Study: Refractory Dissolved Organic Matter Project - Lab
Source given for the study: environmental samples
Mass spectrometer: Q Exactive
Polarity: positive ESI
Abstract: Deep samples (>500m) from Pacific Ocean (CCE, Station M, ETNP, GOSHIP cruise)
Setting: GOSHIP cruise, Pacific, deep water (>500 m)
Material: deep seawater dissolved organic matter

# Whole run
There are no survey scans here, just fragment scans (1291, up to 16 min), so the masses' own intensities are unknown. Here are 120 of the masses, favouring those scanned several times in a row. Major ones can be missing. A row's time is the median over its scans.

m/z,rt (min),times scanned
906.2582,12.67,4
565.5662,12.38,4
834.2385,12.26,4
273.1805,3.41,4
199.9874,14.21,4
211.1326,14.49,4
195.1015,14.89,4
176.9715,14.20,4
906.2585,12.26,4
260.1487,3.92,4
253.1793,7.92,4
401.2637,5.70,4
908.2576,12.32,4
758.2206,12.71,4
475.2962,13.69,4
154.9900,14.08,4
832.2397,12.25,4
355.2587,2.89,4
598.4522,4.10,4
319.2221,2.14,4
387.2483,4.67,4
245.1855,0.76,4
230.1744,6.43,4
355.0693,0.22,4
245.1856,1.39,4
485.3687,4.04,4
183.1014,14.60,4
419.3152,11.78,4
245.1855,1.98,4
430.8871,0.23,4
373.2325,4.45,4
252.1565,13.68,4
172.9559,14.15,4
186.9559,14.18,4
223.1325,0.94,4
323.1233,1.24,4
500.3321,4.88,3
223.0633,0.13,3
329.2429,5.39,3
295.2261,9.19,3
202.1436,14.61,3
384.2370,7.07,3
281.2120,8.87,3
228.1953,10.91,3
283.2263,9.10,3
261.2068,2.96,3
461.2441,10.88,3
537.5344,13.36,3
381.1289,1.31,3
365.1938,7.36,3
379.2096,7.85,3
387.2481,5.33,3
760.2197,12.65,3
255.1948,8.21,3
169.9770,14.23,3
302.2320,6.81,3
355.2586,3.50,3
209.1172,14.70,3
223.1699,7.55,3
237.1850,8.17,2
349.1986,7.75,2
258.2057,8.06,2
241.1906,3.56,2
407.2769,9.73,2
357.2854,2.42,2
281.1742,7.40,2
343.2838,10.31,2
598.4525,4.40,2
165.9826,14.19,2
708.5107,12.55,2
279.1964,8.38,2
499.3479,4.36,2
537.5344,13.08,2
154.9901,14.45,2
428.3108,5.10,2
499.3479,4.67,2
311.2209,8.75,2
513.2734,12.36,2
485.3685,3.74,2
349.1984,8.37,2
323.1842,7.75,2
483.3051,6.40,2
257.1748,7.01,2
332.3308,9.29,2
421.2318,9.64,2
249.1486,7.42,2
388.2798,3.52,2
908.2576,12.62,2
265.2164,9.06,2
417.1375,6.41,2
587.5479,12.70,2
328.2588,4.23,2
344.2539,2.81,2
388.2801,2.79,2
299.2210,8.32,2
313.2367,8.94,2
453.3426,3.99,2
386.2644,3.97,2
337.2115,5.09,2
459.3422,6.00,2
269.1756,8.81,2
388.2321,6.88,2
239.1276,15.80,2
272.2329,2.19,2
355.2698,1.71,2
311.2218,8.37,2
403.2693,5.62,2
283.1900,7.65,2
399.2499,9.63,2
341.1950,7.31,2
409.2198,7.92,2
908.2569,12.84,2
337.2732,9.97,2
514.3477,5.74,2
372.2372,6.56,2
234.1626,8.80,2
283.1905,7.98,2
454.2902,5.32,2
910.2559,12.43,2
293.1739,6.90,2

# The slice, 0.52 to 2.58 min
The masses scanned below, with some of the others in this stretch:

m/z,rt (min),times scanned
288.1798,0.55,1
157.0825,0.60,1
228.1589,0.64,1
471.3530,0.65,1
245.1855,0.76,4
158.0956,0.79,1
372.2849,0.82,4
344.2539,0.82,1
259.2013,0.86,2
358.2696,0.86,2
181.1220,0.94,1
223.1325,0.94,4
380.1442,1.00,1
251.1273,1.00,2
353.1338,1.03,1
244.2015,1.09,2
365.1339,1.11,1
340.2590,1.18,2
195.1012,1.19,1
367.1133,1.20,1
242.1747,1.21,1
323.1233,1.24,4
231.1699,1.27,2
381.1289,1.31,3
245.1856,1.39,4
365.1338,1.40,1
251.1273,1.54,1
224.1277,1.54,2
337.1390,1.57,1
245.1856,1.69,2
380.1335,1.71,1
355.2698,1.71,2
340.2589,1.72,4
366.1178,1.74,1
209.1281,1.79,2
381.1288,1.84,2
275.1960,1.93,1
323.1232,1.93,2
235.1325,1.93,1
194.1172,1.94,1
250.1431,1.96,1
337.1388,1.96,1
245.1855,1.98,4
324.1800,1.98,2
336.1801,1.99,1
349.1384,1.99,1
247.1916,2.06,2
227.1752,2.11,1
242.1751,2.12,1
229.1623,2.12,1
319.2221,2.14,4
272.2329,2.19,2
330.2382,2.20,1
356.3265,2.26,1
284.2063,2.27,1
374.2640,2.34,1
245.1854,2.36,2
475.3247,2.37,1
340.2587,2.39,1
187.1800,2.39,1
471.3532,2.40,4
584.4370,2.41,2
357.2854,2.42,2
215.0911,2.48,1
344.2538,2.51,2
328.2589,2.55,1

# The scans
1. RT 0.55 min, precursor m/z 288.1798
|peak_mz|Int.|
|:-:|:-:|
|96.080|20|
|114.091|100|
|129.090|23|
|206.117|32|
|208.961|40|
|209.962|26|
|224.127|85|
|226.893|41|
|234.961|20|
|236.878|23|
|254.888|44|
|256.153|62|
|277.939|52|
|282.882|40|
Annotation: Mass differences fit CH4O to 256.153. Small ions: 129.090 C7H13O2+, 114.091 C6H12NO+, 96.080 C6H10N+. Tentative formulas, best first: C14H26NO5+ 0.15.

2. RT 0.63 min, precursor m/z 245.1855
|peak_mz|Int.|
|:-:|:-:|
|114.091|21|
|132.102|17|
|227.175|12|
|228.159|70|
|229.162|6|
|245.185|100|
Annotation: Ion formula C12H25N2O3+; adduct and structure open. Likely class: Fatty Acyls.
Peaks:
  m/z 245.185 C12H25N2O3+ (precursor)
  m/z 228.159 C12H22NO3+ (NH3 lost)
  m/z 227.175 C12H23N2O2+ (H2O lost)
  m/z 132.102 C6H14NO2+
  m/z 114.091 C6H12NO+

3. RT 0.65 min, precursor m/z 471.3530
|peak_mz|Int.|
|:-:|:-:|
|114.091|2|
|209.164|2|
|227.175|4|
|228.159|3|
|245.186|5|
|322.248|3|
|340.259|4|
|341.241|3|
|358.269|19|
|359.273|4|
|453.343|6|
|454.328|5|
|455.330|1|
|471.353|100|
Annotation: Tentatively NCCCCCC(=O)NCCCCCC(=O)NCCCCCC(=O)NCCCCCC(=O)O (C24H46N4O5, [M+H]+).
Peaks:
  m/z 471.353 C24H47N4O5+ (precursor)
  m/z 453.343 C24H45N4O4+ (H2O lost)
  m/z 358.269 C18H36N3O4+
  m/z 340.259 C18H34N3O3+
  m/z 322.248 C18H32N3O2+
  m/z 245.186 C12H25N2O3+
  m/z 228.159 C12H22NO3+
  m/z 227.175 C12H23N2O2+
  m/z 209.164 C12H21N2O+
  m/z 114.091 C6H12NO+
Ranked candidates for C24H46N4O5 [M+H]+:
  NCCCCCC(=O)NCCCCCC(=O)NCCCCCC(=O)NCCCCCC(=O)O: 0.67
  other: 0.33

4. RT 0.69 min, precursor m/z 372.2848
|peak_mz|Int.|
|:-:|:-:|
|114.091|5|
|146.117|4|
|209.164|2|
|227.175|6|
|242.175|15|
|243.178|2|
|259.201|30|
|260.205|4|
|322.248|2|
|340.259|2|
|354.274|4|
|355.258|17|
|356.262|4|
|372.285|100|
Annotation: Likely formula C19H37N3O4 ([M+H]+, ion C19H38N3O4+).
Peaks:
  m/z 372.285 C19H38N3O4+ (precursor)
  m/z 355.258 C19H35N2O4+ (NH3 lost)
  m/z 354.274 C19H36N3O3+ (H2O lost)
  m/z 340.259 C18H34N3O3+ (CH4O lost)
  m/z 322.248 C18H32N3O2+
  m/z 259.201 C13H27N2O3+
  m/z 242.175 C13H24NO3+
  m/z 227.175 C12H23N2O2+
  m/z 209.164 C12H21N2O+
  m/z 146.117 C7H16NO2+
  m/z 114.091 C6H12NO+
Ranked candidates for C19H37N3O4 [M+H]+:
  COC(=O)CCCCCNC(=O)CCCCCNC(=O)CCCCCN (in silico): 0.21
  other: 0.79

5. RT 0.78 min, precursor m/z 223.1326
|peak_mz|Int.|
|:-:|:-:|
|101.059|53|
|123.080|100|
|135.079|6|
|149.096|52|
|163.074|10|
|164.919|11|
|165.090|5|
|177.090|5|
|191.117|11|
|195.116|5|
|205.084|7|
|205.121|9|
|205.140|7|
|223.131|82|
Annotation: Likely formula C13H18O3 ([M+H]+, ion C13H19O3+).
Peaks:
  m/z 223.131 C13H19O3+ (precursor)
  m/z 205.121 C13H17O2+ (H2O lost)
  m/z 177.090 C11H13O2+ (C2H6O lost)
  m/z 165.090 C10H13O2+ (C3H6O lost)
  m/z 163.074 C10H11O2+ (C3H8O lost)
  m/z 149.096 C10H13O+ (C3H6O2 lost)
  m/z 123.080 C8H11O+
  m/z 101.059 C5H9O2+

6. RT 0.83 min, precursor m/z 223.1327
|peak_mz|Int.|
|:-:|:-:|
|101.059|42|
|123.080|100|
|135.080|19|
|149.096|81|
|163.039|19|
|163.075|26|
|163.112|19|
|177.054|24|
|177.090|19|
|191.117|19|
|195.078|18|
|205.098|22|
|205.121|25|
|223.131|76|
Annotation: Ion formula C13H19O3+; adduct and structure open.
Peaks:
  m/z 223.131 C13H19O3+ (precursor)
  m/z 205.121 C13H17O2+ (H2O lost)
  m/z 177.090 C11H13O2+ (C2H6O lost)
  m/z 163.112 C11H15O+ (C2H4O2 lost)
  m/z 163.075 C10H11O2+ (C3H8O lost)
  m/z 149.096 C10H13O+ (C3H6O2 lost)
  m/z 135.080 C9H11O+ (C4H8O2 lost)
  m/z 123.080 C8H11O+
  m/z 101.059 C5H9O2+

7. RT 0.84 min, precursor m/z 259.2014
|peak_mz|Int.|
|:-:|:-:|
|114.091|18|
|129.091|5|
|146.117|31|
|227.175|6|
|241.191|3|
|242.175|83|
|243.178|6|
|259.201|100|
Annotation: Likely formula C13H26N2O3 ([M+H]+, ion C13H27N2O3+). Likely class: Fatty Acyls.
Peaks:
  m/z 259.201 C13H27N2O3+ (precursor)
  m/z 242.175 C13H24NO3+ (NH3 lost)
  m/z 227.175 C12H23N2O2+ (CH4O lost)
  m/z 146.117 C7H16NO2+
  m/z 129.091 C7H13O2+
  m/z 114.091 C6H12NO+
Ranked candidates for C13H26N2O3 [M+H]+:
  methyl 6-(6-aminohexanoylamino)hexanoate, COC(=O)CCCCCNC(=O)CCCCCN (in silico): 0.21
  other: 0.79

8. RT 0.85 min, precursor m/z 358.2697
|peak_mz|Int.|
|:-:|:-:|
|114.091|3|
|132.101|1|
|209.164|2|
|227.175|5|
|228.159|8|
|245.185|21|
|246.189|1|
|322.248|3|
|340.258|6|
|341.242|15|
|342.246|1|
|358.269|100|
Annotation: Ion formula C18H36N3O4+; adduct and structure open.
Peaks:
  m/z 358.269 C18H36N3O4+ (precursor)
  m/z 341.242 C18H33N2O4+ (NH3 lost)
  m/z 340.258 C18H34N3O3+ (H2O lost)
  m/z 322.248 C18H32N3O2+ (2 H2O lost)
  m/z 245.185 C12H25N2O3+
  m/z 228.159 C12H22NO3+
  m/z 227.175 C12H23N2O2+
  m/z 209.164 C12H21N2O+
  m/z 132.101 C6H14NO2+
  m/z 114.091 C6H12NO+

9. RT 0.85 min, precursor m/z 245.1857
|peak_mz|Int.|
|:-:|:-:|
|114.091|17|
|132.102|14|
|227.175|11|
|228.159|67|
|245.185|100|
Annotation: Ion formula C12H25N2O3+; adduct and structure open. Likely class: Fatty Acyls.
Peaks:
  m/z 245.185 C12H25N2O3+ (precursor)
  m/z 228.159 C12H22NO3+ (NH3 lost)
  m/z 227.175 C12H23N2O2+ (H2O lost)
  m/z 132.102 C6H14NO2+
  m/z 114.091 C6H12NO+

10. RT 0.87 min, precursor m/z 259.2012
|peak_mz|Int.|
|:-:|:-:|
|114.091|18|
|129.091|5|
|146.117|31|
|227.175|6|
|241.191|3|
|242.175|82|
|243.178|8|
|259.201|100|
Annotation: Ion formula C13H27N2O3+; adduct and structure open. Likely class: Fatty Acyls.
Peaks:
  m/z 259.201 C13H27N2O3+ (precursor)
  m/z 242.175 C13H24NO3+ (NH3 lost)
  m/z 227.175 C12H23N2O2+ (CH4O lost)
  m/z 146.117 C7H16NO2+
  m/z 129.091 C7H13O2+
  m/z 114.091 C6H12NO+

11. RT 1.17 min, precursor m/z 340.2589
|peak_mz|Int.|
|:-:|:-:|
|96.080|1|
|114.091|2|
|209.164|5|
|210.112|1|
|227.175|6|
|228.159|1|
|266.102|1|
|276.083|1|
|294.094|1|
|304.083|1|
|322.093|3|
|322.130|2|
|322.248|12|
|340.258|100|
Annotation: [M+H]+ of C18H33N3O3, probably O=C1CCCCCNC(=O)CCCCCNC(=O)CCCCCN1.
Peaks:
  m/z 340.258 C18H34N3O3+ (precursor)
  m/z 322.248 C18H32N3O2+ (H2O lost)
  m/z 228.159 C12H22NO3+
  m/z 227.175 C12H23N2O2+
  m/z 210.112 C11H16NO3+
  m/z 209.164 C12H21N2O+
  m/z 114.091 C6H12NO+
  m/z 96.080 C6H10N+
Ranked candidates for C18H33N3O3 [M+H]+:
  O=C1CCCCCNC(=O)CCCCCNC(=O)CCCCCN1: 0.72
  other: 0.28

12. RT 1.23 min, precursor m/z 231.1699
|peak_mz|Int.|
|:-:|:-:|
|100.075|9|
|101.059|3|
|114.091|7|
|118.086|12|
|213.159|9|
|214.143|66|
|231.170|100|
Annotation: Tentatively 5-(6-aminohexanoylamino)pentanoic acid, NCCCCCC(=O)NCCCCC(=O)O or a related isomer (C11H22N2O3, [M+H]+). Likely class: Fatty Acyls.
Peaks:
  m/z 231.170 C11H23N2O3+ (precursor)
  m/z 214.143 C11H20NO3+ (NH3 lost)
  m/z 213.159 C11H21N2O2+ (H2O lost)
  m/z 118.086 C5H12NO2+
  m/z 114.091 C6H12NO+
  m/z 101.059 C5H9O2+
  m/z 100.075 C5H10NO+
Ranked candidates for C11H22N2O3 [M+H]+:
  5-(6-aminohexanoylamino)pentanoic acid, NCCCCCC(=O)NCCCCC(=O)O: 0.38
  other: 0.62

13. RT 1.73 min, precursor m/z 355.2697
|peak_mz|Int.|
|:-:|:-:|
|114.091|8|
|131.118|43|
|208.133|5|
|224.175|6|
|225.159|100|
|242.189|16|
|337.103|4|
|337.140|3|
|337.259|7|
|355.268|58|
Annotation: Likely formula C18H34N4O3 ([M+H]+, ion C18H35N4O3+).
Peaks:
  m/z 355.268 C18H35N4O3+ (precursor)
  m/z 337.259 C18H33N4O2+ (H2O lost)
  m/z 242.189 C17H24N+
  m/z 225.159 C12H21N2O2+
  m/z 224.175 C12H22N3O+
  m/z 208.133 C12H18NO2+
  m/z 131.118 C6H15N2O+
  m/z 114.091 C6H12NO+

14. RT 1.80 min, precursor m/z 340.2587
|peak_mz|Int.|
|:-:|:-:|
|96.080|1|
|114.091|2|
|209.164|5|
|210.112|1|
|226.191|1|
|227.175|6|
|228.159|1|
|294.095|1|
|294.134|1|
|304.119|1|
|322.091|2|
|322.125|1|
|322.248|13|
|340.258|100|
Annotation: Ion formula C18H34N3O3+; adduct and structure open.
Peaks:
  m/z 340.258 C18H34N3O3+ (precursor)
  m/z 322.248 C18H32N3O2+ (H2O lost)
  m/z 228.159 C12H22NO3+
  m/z 227.175 C12H23N2O2+
  m/z 226.191 C12H24N3O+
  m/z 210.112 C11H16NO3+
  m/z 209.164 C12H21N2O+
  m/z 114.091 C6H12NO+
  m/z 96.080 C6H10N+

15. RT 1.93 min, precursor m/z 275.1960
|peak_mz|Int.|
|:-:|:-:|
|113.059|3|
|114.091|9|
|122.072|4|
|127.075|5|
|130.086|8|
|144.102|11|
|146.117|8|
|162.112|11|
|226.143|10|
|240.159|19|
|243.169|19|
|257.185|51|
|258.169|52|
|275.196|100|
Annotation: Likely formula C13H26N2O4 ([M+H]+, ion C13H27N2O4+).
Peaks:
  m/z 275.196 C13H27N2O4+ (precursor)
  m/z 258.169 C13H24NO4+ (NH3 lost)
  m/z 257.185 C13H25N2O3+ (H2O lost)
  m/z 243.169 C12H23N2O3+ (CH4O lost)
  m/z 240.159 C13H22NO3+ (H2O + NH3 lost)
  m/z 226.143 C12H20NO3+
  m/z 162.112 C7H16NO3+
  m/z 146.117 C7H16NO2+
  m/z 144.102 C7H14NO2+
  m/z 130.086 C6H12NO2+
  m/z 127.075 C7H11O2+
  m/z 114.091 C6H12NO+
  m/z 113.059 C6H9O2+

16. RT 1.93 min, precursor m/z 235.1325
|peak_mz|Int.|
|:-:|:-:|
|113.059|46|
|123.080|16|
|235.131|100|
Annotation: Ion formula C14H19O3+; adduct and structure open.
Peaks:
  m/z 235.131 C14H19O3+ (precursor)
  m/z 123.080 C8H11O+
  m/z 113.059 C6H9O2+

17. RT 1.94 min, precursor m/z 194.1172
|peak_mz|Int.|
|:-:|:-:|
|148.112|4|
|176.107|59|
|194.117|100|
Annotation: Likely formula C11H15NO2 ([M+H]+, ion C11H16NO2+).
Peaks:
  m/z 194.117 C11H16NO2+ (precursor)
  m/z 176.107 C11H14NO+ (H2O lost)
  m/z 148.112 C10H14N+ (CH2O2 lost)

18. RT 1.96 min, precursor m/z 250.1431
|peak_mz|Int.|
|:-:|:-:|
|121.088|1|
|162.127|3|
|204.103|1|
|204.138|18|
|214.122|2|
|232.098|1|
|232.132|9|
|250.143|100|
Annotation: Ion formula C14H20NO3+; adduct and structure open.
Peaks:
  m/z 250.143 C14H20NO3+ (precursor)
  m/z 232.132 C14H18NO2+ (H2O lost)
  m/z 214.122 C14H16NO+ (2 H2O lost)
  m/z 204.138 C13H18NO+ (CH2O2 lost)
  m/z 162.127 C11H16N+ (C3H4O3 lost)

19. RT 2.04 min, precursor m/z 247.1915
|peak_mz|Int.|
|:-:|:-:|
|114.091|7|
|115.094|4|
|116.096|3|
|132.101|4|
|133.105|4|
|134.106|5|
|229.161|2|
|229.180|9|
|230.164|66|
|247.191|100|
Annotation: Mass differences fit NH3 to 230.164, H2O to 229.180. Tentative formulas, best first: C14H23N4+ 0.39.

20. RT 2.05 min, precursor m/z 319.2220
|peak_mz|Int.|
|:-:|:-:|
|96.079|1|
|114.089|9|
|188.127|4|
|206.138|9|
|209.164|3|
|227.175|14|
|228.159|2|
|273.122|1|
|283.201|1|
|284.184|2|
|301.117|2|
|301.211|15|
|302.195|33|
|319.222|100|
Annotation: Likely formula C15H30N2O5 ([M+H]+, ion C15H31N2O5+).
Peaks:
  m/z 319.222 C15H31N2O5+ (precursor)
  m/z 302.195 C15H28NO5+ (NH3 lost)
  m/z 301.211 C15H29N2O4+ (H2O lost)
  m/z 284.184 C15H26NO4+ (H2O + NH3 lost)
  m/z 228.159 C12H22NO3+ (C3H9NO2 lost)
  m/z 227.175 C12H23N2O2+ (C3H8O3 lost)
  m/z 209.164 C12H21N2O+
  m/z 206.138 C9H20NO4+
  m/z 188.127 C9H18NO3+
Ranked candidates for C15H30N2O5 [M+H]+:
  NCCCCCC(=O)NCCCCCC(=O)OCC(O)CO (in silico): 0.21
  other: 0.79

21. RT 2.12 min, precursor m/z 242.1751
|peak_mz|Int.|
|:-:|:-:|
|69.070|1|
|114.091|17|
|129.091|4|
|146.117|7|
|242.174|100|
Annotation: Likely formula C13H23NO3 ([M+H]+, ion C13H24NO3+).
Peaks:
  m/z 242.174 C13H24NO3+ (precursor)
  m/z 146.117 C7H16NO2+ (C6H8O lost)
  m/z 129.091 C7H13O2+
  m/z 114.091 C6H12NO+
  m/z 69.070 C5H9+

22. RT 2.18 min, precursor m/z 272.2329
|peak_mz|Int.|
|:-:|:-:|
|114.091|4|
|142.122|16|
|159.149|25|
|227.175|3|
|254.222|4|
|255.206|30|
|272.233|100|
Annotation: Likely formula C14H29N3O2 ([M+H]+, ion C14H30N3O2+).
Peaks:
  m/z 272.233 C14H30N3O2+ (precursor)
  m/z 255.206 C14H27N2O2+ (NH3 lost)
  m/z 254.222 C14H28N3O+ (H2O lost)
  m/z 227.175 C12H23N2O2+ (C2H7N lost)
  m/z 159.149 C8H19N2O+
  m/z 142.122 C8H16NO+
  m/z 114.091 C6H12NO+
Ranked candidates for C14H29N3O2 [M+H]+:
  CN(C)C(=O)CCCCCNC(=O)CCCCCN (in silico): 0.10
  6-amino-N-[6-(ethylamino)-6-oxohexyl]hexanamide, CCNC(=O)CCCCCNC(=O)CCCCCN: 0.09
  other: 0.81

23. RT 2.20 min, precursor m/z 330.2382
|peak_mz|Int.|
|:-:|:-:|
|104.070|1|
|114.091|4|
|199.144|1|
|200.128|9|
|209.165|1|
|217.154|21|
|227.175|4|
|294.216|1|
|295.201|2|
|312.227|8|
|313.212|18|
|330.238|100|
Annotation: Likely formula C16H31N3O4 ([M+H]+, ion C16H32N3O4+).
Peaks:
  m/z 330.238 C16H32N3O4+ (precursor)
  m/z 313.212 C16H29N2O4+ (NH3 lost)
  m/z 312.227 C16H30N3O3+ (H2O lost)
  m/z 295.201 C16H27N2O3+ (H2O + NH3 lost)
  m/z 294.216 C16H28N3O2+ (2 H2O lost)
  m/z 227.175 C12H23N2O2+
  m/z 217.154 C10H21N2O3+
  m/z 200.128 C10H18NO3+
  m/z 199.144 C10H19N2O2+
  m/z 114.091 C6H12NO+
  m/z 104.070 C4H10NO2+
Ranked candidates for C16H31N3O4 [M+H]+:
  NCCCCCC(=O)NCCCCCC(=O)NCCCC(=O)O (in silico): 0.21
  other: 0.79

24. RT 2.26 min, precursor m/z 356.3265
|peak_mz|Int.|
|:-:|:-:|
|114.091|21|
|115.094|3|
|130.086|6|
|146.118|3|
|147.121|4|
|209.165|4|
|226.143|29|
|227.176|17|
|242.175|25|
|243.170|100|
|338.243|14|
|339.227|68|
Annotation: Small ions: 130.086 C6H12NO2+, 114.091 C6H12NO+.

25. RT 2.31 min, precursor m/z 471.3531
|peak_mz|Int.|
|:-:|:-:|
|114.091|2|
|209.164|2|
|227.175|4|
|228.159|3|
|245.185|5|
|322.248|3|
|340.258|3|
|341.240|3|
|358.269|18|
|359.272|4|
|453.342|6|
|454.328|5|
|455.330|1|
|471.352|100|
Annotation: Tentatively NCCCCCC(=O)NCCCCCC(=O)NCCCCCC(=O)NCCCCCC(=O)O (C24H46N4O5, [M+H]+).
Peaks:
  m/z 471.352 C24H47N4O5+ (precursor)
  m/z 454.328 C24H44N3O5+ (NH3 lost)
  m/z 453.342 C24H45N4O4+ (H2O lost)
  m/z 358.269 C18H36N3O4+
  m/z 340.258 C18H34N3O3+
  m/z 322.248 C18H32N3O2+
  m/z 245.185 C12H25N2O3+
  m/z 228.159 C12H22NO3+
  m/z 227.175 C12H23N2O2+
  m/z 209.164 C12H21N2O+
  m/z 114.091 C6H12NO+
Ranked candidates for C24H46N4O5 [M+H]+:
  NCCCCCC(=O)NCCCCCC(=O)NCCCCCC(=O)NCCCCCC(=O)O: 0.67
  other: 0.33

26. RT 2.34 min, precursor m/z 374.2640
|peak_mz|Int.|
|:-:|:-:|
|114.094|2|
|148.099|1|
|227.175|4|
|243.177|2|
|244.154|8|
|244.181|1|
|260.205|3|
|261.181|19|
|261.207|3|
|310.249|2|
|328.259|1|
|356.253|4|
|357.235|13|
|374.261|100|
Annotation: Mass differences fit H2O to 356.253, CH2O2 + H2O to 310.249.

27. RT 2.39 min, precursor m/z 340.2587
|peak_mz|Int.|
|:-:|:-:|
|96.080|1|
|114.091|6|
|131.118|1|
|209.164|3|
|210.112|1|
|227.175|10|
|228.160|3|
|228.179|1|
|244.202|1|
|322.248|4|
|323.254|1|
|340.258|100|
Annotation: Ion formula C18H34N3O3+; adduct and structure open.
Peaks:
  m/z 340.258 C18H34N3O3+ (precursor)
  m/z 322.248 C18H32N3O2+ (H2O lost)
  m/z 244.202 C12H26N3O2+ (C6H8O lost)
  m/z 227.175 C12H23N2O2+
  m/z 210.112 C11H16NO3+
  m/z 209.164 C12H21N2O+
  m/z 131.118 C6H15N2O+
  m/z 114.091 C6H12NO+
  m/z 96.080 C6H10N+

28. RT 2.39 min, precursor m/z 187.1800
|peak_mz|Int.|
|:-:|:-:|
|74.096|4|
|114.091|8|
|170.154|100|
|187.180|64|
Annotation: Likely formula C10H22N2O ([M+H]+, ion C10H23N2O+).
Peaks:
  m/z 187.180 C10H23N2O+ (precursor)
  m/z 170.154 C10H20NO+ (NH3 lost)
  m/z 114.091 C6H12NO+ (C4H11N lost)
  m/z 74.096 C4H12N+

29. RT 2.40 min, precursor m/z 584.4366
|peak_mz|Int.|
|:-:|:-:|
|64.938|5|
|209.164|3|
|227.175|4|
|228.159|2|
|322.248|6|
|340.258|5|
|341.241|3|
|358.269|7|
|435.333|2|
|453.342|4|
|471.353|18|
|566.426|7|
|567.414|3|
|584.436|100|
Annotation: [M+H]+ of C30H57N5O6, probably NCCCCCC(=O)NCCCCCC(=O)NCCCCCC(=O)NCCCCCC(=O)NCCCCCC(=O)O.
Peaks:
  m/z 584.436 C30H58N5O6+ (precursor)
  m/z 566.426 C30H56N5O5+ (H2O lost)
  m/z 471.353 C24H47N4O5+ from *NCCCCCC(=O)NCCCCCC(=O)NCCCCCC(=O)NCCCCCC(=O)O
  m/z 453.342 C24H45N4O4+ from *C(=O)CCCCCNC(=O)CCCCCNC(=O)CCCCCNC(=O)CCCCCN
  m/z 358.269 C18H36N3O4+ from *NCCCCCC(=O)NCCCCCC(=O)NCCCCCC(=O)O
  m/z 341.241 C18H33N2O4+ from *CCCCCC(=O)NCCCCCC(=O)NCCCCCC(=O)O
  m/z 340.258 C18H34N3O3+ from *C(=O)CCCCCNC(=O)CCCCCNC(=O)CCCCCN
  m/z 322.248 C18H32N3O2+
  m/z 228.159 C12H22NO3+ from *CCCCCC(=O)NCCCCCC(=O)O
  m/z 227.175 C12H23N2O2+ from *C(=O)CCCCCNC(=O)CCCCCN
  m/z 209.164 C12H21N2O+
Ranked candidates for C30H57N5O6 [M+H]+:
  NCCCCCC(=O)NCCCCCC(=O)NCCCCCC(=O)NCCCCCC(=O)NCCCCCC(=O)O: 0.74
  other: 0.26

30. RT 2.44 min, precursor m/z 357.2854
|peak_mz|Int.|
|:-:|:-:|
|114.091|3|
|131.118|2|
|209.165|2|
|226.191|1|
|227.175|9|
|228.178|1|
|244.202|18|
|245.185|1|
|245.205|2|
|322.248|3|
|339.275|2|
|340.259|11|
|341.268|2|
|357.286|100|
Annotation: Likely formula C18H36N4O3 ([M+H]+, ion C18H37N4O3+).
Peaks:
  m/z 357.286 C18H37N4O3+ (precursor)
  m/z 340.259 C18H34N3O3+ (NH3 lost)
  m/z 339.275 C18H35N4O2+ (H2O lost)
  m/z 322.248 C18H32N3O2+ (H2O + NH3 lost)
  m/z 245.185 C12H25N2O3+
  m/z 244.202 C12H26N3O2+
  m/z 227.175 C12H23N2O2+
  m/z 226.191 C12H24N3O+
  m/z 209.165 C12H21N2O+
  m/z 131.118 C6H15N2O+
  m/z 114.091 C6H12NO+
Ranked candidates for C18H36N4O3 [M+H]+:
  NCCCCCC(=O)NCCCCCC(=O)NCCCCCC(N)=O (in silico): 0.21
  other: 0.79

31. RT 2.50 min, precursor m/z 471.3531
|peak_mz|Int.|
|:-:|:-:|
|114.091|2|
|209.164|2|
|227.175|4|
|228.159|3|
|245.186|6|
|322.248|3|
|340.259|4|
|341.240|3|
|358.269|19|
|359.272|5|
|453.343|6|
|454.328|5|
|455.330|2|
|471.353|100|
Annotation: Tentatively NCCCCCC(=O)NCCCCCC(=O)NCCCCCC(=O)NCCCCCC(=O)O (C24H46N4O5, [M+H]+).
Peaks:
  m/z 471.353 C24H47N4O5+ (precursor)
  m/z 453.343 C24H45N4O4+ (H2O lost)
  m/z 358.269 C18H36N3O4+
  m/z 340.259 C18H34N3O3+
  m/z 322.248 C18H32N3O2+
  m/z 245.186 C12H25N2O3+
  m/z 228.159 C12H22NO3+
  m/z 227.175 C12H23N2O2+
  m/z 209.164 C12H21N2O+
  m/z 114.091 C6H12NO+
Ranked candidates for C24H46N4O5 [M+H]+:
  NCCCCCC(=O)NCCCCCC(=O)NCCCCCC(=O)NCCCCCC(=O)O: 0.67
  other: 0.33

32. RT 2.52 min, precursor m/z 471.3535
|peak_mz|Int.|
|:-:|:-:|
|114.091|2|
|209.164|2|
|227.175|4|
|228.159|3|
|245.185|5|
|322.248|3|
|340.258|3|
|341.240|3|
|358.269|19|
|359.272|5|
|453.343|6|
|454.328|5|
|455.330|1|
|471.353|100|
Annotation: Tentatively NCCCCCC(=O)NCCCCCC(=O)NCCCCCC(=O)NCCCCCC(=O)O (C24H46N4O5, [M+H]+).
Peaks:
  m/z 471.353 C24H47N4O5+ (precursor)
  m/z 454.328 C24H44N3O5+ (NH3 lost)
  m/z 453.343 C24H45N4O4+ (H2O lost)
  m/z 358.269 C18H36N3O4+
  m/z 340.258 C18H34N3O3+
  m/z 322.248 C18H32N3O2+
  m/z 245.185 C12H25N2O3+
  m/z 228.159 C12H22NO3+
  m/z 227.175 C12H23N2O2+
  m/z 209.164 C12H21N2O+
  m/z 114.091 C6H12NO+
Ranked candidates for C24H46N4O5 [M+H]+:
  NCCCCCC(=O)NCCCCCC(=O)NCCCCCC(=O)NCCCCCC(=O)O: 0.67
  other: 0.33

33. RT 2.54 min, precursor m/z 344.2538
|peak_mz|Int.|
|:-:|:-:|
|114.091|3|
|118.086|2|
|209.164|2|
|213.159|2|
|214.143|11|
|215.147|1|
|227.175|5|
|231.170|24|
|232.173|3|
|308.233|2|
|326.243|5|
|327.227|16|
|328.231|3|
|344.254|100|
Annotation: Likely formula C17H33N3O4 ([M+H]+, ion C17H34N3O4+).
Peaks:
  m/z 344.254 C17H34N3O4+ (precursor)
  m/z 327.227 C17H31N2O4+ (NH3 lost)
  m/z 326.243 C17H32N3O3+ (H2O lost)
  m/z 308.233 C17H30N3O2+ (2 H2O lost)
  m/z 231.170 C11H23N2O3+
  m/z 227.175 C12H23N2O2+
  m/z 214.143 C11H20NO3+
  m/z 213.159 C11H21N2O2+
  m/z 209.164 C12H21N2O+
  m/z 118.086 C5H12NO2+
  m/z 114.091 C6H12NO+
Ranked candidates for C17H33N3O4 [M+H]+:
  NCCCCCC(=O)NCCCCCC(=O)NCCCCC(=O)O (in silico): 0.15
  other: 0.85

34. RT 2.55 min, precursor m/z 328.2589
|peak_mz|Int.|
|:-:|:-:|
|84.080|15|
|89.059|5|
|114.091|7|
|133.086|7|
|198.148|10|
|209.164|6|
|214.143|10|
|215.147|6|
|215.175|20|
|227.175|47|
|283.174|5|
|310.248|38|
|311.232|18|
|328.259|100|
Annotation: Likely formula C17H33N3O3 ([M+H]+, ion C17H34N3O3+).
Peaks:
  m/z 328.259 C17H34N3O3+ (precursor)
  m/z 311.232 C17H31N2O3+ (NH3 lost)
  m/z 310.248 C17H32N3O2+ (H2O lost)
  m/z 227.175 C12H23N2O2+
  m/z 215.175 C11H23N2O2+
  m/z 214.143 C11H20NO3+
  m/z 209.164 C12H21N2O+
  m/z 198.148 C11H20NO2+
  m/z 114.091 C6H12NO+
  m/z 84.080 C5H10N+

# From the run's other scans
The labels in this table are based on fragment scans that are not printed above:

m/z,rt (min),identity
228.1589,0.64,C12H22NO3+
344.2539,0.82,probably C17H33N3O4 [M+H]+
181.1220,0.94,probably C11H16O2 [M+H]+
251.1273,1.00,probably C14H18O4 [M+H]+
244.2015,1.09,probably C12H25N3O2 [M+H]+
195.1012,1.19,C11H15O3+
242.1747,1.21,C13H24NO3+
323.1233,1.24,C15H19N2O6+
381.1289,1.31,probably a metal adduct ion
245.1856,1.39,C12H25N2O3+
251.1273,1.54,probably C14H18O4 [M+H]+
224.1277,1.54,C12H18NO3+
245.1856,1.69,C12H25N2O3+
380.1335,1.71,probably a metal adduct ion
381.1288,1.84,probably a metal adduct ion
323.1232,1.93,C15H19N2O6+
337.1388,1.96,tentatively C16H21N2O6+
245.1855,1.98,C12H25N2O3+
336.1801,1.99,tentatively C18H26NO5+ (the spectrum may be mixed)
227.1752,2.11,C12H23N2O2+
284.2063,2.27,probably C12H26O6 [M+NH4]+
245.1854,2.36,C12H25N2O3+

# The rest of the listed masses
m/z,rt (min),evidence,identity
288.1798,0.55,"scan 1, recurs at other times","unknown (perhaps background, or a peak's tail)"
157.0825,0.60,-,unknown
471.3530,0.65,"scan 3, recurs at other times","tentatively NCCCCCC(=O)NCCCCCC(=O)NCCCCCC(=O)NCCCCCC(=O)O, C24H46N4O5 [M+H]+, usually a lab contaminant (perhaps background, or a peak's tail)"
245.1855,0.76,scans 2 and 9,C12H25N2O3+
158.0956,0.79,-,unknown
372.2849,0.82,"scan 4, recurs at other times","probably C19H37N3O4 [M+H]+ (perhaps background, or a peak's tail)"
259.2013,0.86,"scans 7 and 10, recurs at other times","probably C13H26N2O3 [M+H]+ (perhaps background, or a peak's tail)"
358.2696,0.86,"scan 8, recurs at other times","C18H36N3O4+ (perhaps background, or a peak's tail)"
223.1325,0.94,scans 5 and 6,probably C13H18O3 [M+H]+
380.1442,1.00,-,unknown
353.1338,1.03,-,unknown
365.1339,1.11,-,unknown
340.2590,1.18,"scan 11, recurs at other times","likely O=C1CCCCCNC(=O)CCCCCNC(=O)CCCCCN1, C18H33N3O3 [M+H]+, usually a lab contaminant (perhaps background, or a peak's tail)"
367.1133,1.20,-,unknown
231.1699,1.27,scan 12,"tentatively 5-(6-aminohexanoylamino)pentanoic acid or an isomer, C11H22N2O3 [M+H]+, usually a lab contaminant"
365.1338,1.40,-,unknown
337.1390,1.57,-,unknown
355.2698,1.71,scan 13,probably C18H34N4O3 [M+H]+
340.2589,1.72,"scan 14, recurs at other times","C18H34N3O3+ (perhaps background, or a peak's tail)"
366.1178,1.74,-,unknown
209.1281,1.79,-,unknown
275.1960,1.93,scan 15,probably C13H26N2O4 [M+H]+
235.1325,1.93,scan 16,C14H19O3+
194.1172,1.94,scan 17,probably C11H15NO2 [M+H]+
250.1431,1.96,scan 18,C14H20NO3+
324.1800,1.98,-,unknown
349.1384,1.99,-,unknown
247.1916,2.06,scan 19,unknown
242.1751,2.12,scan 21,probably C13H23NO3 [M+H]+
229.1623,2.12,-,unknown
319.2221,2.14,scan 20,probably C15H30N2O5 [M+H]+
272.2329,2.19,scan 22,probably C14H29N3O2 [M+H]+
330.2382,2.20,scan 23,probably C16H31N3O4 [M+H]+
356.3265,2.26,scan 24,unknown
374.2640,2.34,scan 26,unknown
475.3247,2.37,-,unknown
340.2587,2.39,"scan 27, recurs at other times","C18H34N3O3+ (perhaps background, or a peak's tail)"
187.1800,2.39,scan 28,probably C10H22N2O [M+H]+
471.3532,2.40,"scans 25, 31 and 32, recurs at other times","tentatively NCCCCCC(=O)NCCCCCC(=O)NCCCCCC(=O)NCCCCCC(=O)O, C24H46N4O5 [M+H]+, usually a lab contaminant (perhaps background, or a peak's tail)"
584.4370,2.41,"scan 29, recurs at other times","likely NCCCCCC(=O)NCCCCCC(=O)NCCCCCC(=O)NCCCCCC(=O)NCCCCCC(=O)O, C30H57N5O6 [M+H]+, usually a lab contaminant (perhaps background, or a peak's tail)"
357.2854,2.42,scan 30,probably C18H36N4O3 [M+H]+
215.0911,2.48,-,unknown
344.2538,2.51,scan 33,probably C17H33N3O4 [M+H]+
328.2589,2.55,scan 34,probably C17H33N3O3 [M+H]+